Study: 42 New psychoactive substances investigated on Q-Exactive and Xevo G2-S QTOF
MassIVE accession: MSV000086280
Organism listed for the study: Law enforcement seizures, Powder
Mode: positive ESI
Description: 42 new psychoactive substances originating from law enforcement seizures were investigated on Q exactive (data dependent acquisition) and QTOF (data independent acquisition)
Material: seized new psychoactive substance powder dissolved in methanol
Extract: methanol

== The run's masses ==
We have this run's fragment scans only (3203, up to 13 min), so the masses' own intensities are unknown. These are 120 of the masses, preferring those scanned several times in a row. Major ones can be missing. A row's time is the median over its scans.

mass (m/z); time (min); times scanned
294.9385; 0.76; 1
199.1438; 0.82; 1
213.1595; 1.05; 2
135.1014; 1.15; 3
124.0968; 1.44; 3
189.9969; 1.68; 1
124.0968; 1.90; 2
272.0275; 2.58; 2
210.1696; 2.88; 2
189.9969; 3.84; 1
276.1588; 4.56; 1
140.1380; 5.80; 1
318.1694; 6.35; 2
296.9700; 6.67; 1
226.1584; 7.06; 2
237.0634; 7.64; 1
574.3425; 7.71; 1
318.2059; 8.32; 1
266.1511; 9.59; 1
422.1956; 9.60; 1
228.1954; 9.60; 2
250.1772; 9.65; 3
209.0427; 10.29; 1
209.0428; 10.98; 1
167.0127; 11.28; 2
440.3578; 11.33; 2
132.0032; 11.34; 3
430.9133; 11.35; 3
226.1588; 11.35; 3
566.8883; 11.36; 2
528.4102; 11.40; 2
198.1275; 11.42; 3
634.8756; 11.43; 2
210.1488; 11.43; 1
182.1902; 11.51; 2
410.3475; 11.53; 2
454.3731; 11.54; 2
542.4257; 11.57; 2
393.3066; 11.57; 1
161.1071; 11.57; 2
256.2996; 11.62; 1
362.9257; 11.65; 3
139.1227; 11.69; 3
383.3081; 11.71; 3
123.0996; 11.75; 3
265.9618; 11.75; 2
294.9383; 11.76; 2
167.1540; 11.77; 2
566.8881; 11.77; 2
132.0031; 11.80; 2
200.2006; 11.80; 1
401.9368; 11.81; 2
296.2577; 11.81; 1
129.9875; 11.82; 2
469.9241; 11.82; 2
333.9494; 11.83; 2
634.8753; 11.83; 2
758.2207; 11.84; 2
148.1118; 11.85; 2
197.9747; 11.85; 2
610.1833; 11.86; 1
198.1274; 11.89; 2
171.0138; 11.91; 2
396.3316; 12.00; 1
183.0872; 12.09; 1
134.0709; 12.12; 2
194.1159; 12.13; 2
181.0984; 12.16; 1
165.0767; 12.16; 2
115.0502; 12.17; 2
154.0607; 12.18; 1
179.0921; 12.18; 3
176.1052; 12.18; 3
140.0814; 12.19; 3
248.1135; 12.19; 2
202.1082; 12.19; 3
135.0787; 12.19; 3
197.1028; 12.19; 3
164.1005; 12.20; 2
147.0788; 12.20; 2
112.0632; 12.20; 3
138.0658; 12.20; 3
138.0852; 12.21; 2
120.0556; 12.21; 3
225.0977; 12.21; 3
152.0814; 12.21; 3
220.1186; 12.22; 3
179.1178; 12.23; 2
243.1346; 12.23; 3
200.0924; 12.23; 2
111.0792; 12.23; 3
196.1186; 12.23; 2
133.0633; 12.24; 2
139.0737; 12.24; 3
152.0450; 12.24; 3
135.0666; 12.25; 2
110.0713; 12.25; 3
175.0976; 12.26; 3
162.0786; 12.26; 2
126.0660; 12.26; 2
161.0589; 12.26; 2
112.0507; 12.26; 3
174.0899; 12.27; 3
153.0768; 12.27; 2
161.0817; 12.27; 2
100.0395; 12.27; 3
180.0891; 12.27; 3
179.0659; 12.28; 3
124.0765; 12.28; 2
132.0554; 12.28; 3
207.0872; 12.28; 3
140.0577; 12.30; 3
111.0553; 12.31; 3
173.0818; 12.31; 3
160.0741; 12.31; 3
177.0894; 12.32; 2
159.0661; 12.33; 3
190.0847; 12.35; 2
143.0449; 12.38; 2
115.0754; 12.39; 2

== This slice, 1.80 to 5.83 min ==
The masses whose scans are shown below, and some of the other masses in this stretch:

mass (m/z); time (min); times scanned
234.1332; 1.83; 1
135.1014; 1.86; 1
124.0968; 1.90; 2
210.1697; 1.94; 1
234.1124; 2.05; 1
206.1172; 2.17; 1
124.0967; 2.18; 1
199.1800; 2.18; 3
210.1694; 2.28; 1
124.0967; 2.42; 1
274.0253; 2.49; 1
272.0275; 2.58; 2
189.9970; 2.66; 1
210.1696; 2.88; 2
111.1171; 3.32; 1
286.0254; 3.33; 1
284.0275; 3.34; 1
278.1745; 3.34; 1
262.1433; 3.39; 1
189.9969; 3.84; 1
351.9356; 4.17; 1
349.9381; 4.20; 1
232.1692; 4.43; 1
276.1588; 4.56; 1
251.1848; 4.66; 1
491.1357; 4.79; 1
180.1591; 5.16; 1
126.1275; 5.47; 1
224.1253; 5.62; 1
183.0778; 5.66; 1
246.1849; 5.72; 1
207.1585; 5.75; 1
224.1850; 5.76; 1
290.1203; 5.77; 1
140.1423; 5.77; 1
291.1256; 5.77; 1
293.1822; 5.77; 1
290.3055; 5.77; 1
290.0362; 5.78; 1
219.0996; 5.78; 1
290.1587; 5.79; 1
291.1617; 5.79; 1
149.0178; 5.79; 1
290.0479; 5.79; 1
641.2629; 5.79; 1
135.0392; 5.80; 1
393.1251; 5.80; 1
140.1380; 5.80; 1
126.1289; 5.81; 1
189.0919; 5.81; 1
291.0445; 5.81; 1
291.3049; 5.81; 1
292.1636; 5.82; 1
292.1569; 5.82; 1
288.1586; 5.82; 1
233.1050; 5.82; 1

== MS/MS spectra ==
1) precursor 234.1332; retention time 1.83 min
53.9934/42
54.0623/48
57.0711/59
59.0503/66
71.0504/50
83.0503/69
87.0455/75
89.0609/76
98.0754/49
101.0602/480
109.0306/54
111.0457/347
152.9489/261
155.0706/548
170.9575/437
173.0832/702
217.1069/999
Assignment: The ion is C10H20NO5+. (p = 1.00)

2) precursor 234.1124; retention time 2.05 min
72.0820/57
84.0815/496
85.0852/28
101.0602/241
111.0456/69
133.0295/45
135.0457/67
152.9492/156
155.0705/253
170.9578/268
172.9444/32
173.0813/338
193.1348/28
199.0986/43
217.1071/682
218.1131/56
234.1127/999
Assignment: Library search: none. Formula: undetermined. Fragments with one fitting formula: 111.0456 C6H7O2+, 84.0815 C5H10N+, 72.0820 C4H10N+. Commonly read as 84.0815 (lysine or pipecolate immonium), though other structures fit.

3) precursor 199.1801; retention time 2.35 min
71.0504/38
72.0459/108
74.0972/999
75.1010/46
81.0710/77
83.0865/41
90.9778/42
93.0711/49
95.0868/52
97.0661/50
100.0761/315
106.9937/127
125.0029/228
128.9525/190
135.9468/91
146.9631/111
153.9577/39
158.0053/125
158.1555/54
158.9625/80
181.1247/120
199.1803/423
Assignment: Peaks explained: 100.0761 C5H10NO+, 74.0972 C4H12N+, 72.0459 C3H6NO+. Ion C11H23N2O+, likely [M+H]+ of C11H22N2O; structure open. (p = 0.90). Likely class: Organic carbonic acids and derivatives.
Possible structures for C11H22N2O [M+H]+ (probability):
- 3-cyclohexyl-1,1-diethylurea, CCN(CC)C(=O)NC1CCCCC1 36%
- something else 64%

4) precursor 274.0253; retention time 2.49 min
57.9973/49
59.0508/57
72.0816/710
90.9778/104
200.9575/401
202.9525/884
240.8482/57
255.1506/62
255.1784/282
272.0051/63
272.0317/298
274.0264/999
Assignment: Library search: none. Formula: undetermined. Fragments with one fitting formula: 72.0816 C4H10N+, 59.0508 C3H7O+.

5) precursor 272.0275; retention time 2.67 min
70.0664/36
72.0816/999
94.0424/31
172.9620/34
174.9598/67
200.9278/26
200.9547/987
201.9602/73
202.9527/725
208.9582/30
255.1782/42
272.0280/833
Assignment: Reads as inorganic or metal-containing ion. (p = 0.80)

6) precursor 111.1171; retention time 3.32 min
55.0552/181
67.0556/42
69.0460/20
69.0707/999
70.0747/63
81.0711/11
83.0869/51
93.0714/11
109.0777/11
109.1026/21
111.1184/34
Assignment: Assigned product ions: 69.0707 C5H9+, 55.0552 C4H7+. The ion is C8H15+. (p = 1.00)

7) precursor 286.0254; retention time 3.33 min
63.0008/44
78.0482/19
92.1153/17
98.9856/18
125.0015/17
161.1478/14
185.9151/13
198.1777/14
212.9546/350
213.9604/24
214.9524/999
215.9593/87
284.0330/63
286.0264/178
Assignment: Reads as inorganic or metal-containing ion. (p = 0.80)

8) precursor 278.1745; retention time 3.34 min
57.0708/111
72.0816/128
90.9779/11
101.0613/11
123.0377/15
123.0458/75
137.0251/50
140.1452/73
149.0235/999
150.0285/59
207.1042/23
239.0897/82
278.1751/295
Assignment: Assigned ions: 149.0235 C8H5O3+, 123.0458 C7H7O2+, 72.0816 C4H10N+, 57.0708 C4H9+. Ion formula probably C16H24NO3+. (p = 0.69)

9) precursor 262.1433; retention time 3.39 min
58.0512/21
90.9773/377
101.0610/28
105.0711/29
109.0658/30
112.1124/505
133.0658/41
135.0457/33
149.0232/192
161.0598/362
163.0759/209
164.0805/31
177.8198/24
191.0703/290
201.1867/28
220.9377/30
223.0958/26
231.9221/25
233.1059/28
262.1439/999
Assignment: Fragments: 191.0703 C11H11O3+, 163.0759 C10H11O2+, 161.0598 C10H9O2+, 149.0232 C8H5O3+, 133.0658 C9H9O+, 112.1124 C7H14N+. Tentatively MDPBP, CCC(C(=O)c1ccc2c(c1)OCO2)N1CCCC1 (C15H19NO3, [M+H]+). (p = 0.54).
Possible structures for C15H19NO3 [M+H]+ (probability):
- MDPBP, CCC(C(=O)c1ccc2c(c1)OCO2)N1CCCC1 54%
- something else 46%

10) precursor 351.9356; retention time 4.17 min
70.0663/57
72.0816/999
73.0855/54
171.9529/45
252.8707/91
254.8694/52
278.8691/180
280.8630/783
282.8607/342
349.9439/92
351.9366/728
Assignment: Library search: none. Formula: undetermined. Fragments with one fitting formula: 72.0816 C4H10N+, 70.0663 C4H8N+.

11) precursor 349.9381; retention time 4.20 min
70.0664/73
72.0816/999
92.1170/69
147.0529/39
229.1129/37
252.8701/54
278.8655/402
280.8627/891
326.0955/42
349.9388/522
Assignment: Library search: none. Formula: undetermined. Fragments with one fitting formula: 72.0816 C4H10N+, 70.0664 C4H8N+.

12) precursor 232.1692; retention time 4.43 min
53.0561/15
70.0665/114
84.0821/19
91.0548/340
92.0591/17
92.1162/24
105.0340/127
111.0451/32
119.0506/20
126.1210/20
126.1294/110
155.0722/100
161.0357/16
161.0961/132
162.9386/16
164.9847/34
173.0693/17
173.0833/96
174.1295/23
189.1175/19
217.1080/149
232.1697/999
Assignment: Fragments: 161.0961 C11H13O+, 105.0340 C7H5O+, 91.0548 C7H7+. [M+H]+ of C15H21NO; a weak lead is alpha-pyrrolidinopentiophenone, CCCC(C(=O)c1ccccc1)N1CCCC1 or something close to it. (p = 0.53). Likely class: Organooxygen compounds.
Possible structures for C15H21NO [M+H]+ (probability):
- alpha-pyrrolidinopentiophenone, CCCC(C(=O)c1ccccc1)N1CCCC1 40%
- something else 60%

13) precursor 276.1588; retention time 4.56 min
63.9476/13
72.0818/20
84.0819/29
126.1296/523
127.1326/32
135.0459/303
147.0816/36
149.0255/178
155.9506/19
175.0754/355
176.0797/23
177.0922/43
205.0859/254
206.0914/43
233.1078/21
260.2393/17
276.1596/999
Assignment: Assigned product ions: 175.0754 C11H11O2+, 126.1296 C8H16N+. [M+H]+ of C16H21NO3; a weak lead is Methylenedioxypyrovalerone, CCCC(C(=O)c1ccc2c(c1)OCO2)N1CCCC1 or something close to it. (p = 0.52). Likely class: Benzodioxoles.
Possible structures for C16H21NO3 [M+H]+ (probability):
- Methylenedioxypyrovalerone, CCCC(C(=O)c1ccc2c(c1)OCO2)N1CCCC1 41%
- something else 59%

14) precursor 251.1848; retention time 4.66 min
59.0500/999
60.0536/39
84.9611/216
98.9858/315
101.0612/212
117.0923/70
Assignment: Fragment formulas: 117.0923 C6H13O2+, 101.0612 C5H9O2+, 59.0500 C3H7O+. Ion C12H27O5+, likely [M+H]+ of C12H26O5; structure open. (p = 0.99). Likely class: Organooxygen compounds.
Possible structures for C12H26O5 [M+H]+ (probability):
- Tetrapropylene glycol, CC(O)COC(C)COC(C)COC(C)CO 22%
- CC(O)COC(C)COCC(C)OCC(C)O 4%
- something else 74%

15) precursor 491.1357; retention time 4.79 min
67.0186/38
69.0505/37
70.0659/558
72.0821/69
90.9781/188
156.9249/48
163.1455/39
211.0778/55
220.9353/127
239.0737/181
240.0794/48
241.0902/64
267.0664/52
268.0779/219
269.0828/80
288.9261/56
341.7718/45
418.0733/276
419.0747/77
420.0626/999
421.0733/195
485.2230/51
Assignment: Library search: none. Formula: undetermined. Fragments with one fitting formula: 72.0821 C4H10N+, 70.0659 C4H8N+. Commonly read as 70.0659 (proline immonium), though other structures fit.

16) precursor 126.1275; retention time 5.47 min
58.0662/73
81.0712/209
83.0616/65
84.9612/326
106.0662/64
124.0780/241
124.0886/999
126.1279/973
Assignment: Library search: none. Formula: undetermined. Precursor loses C2H7N to 81.0712. Fragments with one fitting formula: 81.0712 C6H9+, 58.0662 C3H8N+.

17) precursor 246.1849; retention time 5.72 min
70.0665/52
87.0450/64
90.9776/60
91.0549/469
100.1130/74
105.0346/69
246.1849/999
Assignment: Assigned product ions: 100.1130 C6H14N+, 91.0549 C7H7+. Ion C16H24NO+, likely [M+H]+ of C16H23NO; structure open. (p = 0.93).
Possible structures for C16H23NO [M+H]+ (probability):
- alpha-PHP, CCCCC(C(=O)c1ccccc1)N1CCCC1 27%
- 4-methyl-1-phenyl-2-pyrrolidin-1-ylpentan-1-one, CC(C)CC(C(=O)c1ccccc1)N1CCCC1 3%
- something else 70%

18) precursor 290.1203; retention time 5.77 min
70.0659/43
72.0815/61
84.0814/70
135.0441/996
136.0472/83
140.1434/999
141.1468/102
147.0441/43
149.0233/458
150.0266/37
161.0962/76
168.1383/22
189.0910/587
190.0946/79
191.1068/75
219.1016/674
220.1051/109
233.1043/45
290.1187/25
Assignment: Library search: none. Formula: undetermined. Fragments with one fitting formula: 84.0814 C5H10N+, 72.0815 C4H10N+.

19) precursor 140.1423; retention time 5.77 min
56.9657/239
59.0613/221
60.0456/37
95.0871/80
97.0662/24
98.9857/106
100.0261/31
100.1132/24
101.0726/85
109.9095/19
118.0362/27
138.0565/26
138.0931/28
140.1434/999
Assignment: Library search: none. Formula: undetermined.

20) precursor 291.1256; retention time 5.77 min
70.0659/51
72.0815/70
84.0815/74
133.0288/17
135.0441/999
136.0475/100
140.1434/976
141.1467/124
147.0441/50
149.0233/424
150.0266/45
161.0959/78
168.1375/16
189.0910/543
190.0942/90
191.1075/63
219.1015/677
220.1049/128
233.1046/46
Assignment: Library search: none. Formula: undetermined. Fragments with one fitting formula: 84.0815 C5H10N+, 72.0815 C4H10N+, 70.0659 C4H8N+.

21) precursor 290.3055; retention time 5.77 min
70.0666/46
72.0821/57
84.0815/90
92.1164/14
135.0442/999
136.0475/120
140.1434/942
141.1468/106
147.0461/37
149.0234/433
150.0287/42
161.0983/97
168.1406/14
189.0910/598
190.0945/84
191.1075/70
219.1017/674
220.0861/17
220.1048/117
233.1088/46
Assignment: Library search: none. Formula: undetermined. Fragments with one fitting formula: 84.0815 C5H10N+, 72.0821 C4H10N+.

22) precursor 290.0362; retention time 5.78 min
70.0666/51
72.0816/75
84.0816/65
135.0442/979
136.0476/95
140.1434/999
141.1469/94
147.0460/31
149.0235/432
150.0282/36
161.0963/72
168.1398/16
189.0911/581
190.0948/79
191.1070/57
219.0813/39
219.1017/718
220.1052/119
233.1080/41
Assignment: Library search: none. Formula: undetermined. Fragments with one fitting formula: 84.0816 C5H10N+, 72.0816 C4H10N+, 70.0666 C4H8N+.

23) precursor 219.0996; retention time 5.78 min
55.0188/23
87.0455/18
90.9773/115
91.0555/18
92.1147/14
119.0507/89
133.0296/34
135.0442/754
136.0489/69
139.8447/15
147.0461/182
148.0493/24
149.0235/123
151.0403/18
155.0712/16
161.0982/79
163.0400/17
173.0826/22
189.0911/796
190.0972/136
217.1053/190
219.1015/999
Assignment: Ion formula probably C13H15O3+. The call may need more than this one scan. (p = 0.54)

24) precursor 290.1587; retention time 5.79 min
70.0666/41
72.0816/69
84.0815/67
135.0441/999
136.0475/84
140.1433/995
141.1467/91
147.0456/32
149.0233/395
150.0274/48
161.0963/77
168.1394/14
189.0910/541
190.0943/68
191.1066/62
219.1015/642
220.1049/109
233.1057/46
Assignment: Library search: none. Formula: undetermined. Fragments with one fitting formula: 140.1433 C9H18N+, 84.0815 C5H10N+, 72.0816 C4H10N+.

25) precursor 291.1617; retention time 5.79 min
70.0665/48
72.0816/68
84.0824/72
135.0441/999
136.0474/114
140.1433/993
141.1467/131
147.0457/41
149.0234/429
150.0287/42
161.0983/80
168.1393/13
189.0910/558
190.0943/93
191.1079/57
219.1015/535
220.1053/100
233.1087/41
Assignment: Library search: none. Formula: undetermined. Fragments with one fitting formula: 84.0824 C5H10N+, 72.0816 C4H10N+.

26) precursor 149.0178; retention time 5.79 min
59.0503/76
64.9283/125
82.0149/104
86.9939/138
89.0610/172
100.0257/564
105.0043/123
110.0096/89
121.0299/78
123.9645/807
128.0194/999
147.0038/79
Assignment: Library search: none. Formula: undetermined.

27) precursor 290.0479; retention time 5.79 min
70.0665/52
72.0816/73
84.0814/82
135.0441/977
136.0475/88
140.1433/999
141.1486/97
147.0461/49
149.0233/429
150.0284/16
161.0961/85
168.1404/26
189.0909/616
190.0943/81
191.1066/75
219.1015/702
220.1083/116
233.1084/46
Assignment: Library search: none. Formula: undetermined. Fragments with one fitting formula: 84.0814 C5H10N+, 72.0816 C4H10N+, 70.0665 C4H8N+.

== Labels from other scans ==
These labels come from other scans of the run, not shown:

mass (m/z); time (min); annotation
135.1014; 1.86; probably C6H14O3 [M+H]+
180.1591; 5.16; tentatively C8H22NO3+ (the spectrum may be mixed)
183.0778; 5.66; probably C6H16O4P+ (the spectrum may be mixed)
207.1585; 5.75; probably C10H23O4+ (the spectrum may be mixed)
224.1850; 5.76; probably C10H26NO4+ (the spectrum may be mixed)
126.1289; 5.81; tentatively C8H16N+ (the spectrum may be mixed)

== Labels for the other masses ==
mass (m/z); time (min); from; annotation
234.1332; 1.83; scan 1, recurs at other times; C10H20NO5+ (perhaps background, or a peak's tail)
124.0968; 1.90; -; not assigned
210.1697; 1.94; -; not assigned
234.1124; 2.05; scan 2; not assigned
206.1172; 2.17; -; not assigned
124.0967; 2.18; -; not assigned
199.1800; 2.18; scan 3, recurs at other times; probably C11H22N2O [M+H]+ (perhaps background, or a peak's tail)
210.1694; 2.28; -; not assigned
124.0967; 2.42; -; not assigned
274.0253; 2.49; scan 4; not assigned
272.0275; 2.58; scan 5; probably an inorganic or metal-containing ion
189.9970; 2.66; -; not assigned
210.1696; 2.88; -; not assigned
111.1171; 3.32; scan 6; C8H15+
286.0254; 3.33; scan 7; probably an inorganic or metal-containing ion
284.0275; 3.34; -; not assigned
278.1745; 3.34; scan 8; tentatively C16H24NO3+
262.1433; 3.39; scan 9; tentatively MDPBP, C15H19NO3 [M+H]+
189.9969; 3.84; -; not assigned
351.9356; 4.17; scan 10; not assigned
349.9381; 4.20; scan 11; not assigned
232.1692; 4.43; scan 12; tentatively alpha-pyrrolidinopentiophenone or an isomer, C15H21NO [M+H]+
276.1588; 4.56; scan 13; tentatively Methylenedioxypyrovalerone or an isomer, C16H21NO3 [M+H]+
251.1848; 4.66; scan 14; probably C12H26O5 [M+H]+
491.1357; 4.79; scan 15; not assigned
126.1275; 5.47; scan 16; not assigned
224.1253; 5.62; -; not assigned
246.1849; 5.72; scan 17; probably C16H23NO [M+H]+
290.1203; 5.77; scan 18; not assigned
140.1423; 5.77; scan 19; not assigned
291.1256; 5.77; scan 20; not assigned
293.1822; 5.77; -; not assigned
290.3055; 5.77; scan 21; not assigned
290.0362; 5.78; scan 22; not assigned
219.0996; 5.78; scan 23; tentatively C13H15O3+
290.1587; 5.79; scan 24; not assigned
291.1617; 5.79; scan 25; not assigned
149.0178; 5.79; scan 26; not assigned
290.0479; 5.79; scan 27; not assigned
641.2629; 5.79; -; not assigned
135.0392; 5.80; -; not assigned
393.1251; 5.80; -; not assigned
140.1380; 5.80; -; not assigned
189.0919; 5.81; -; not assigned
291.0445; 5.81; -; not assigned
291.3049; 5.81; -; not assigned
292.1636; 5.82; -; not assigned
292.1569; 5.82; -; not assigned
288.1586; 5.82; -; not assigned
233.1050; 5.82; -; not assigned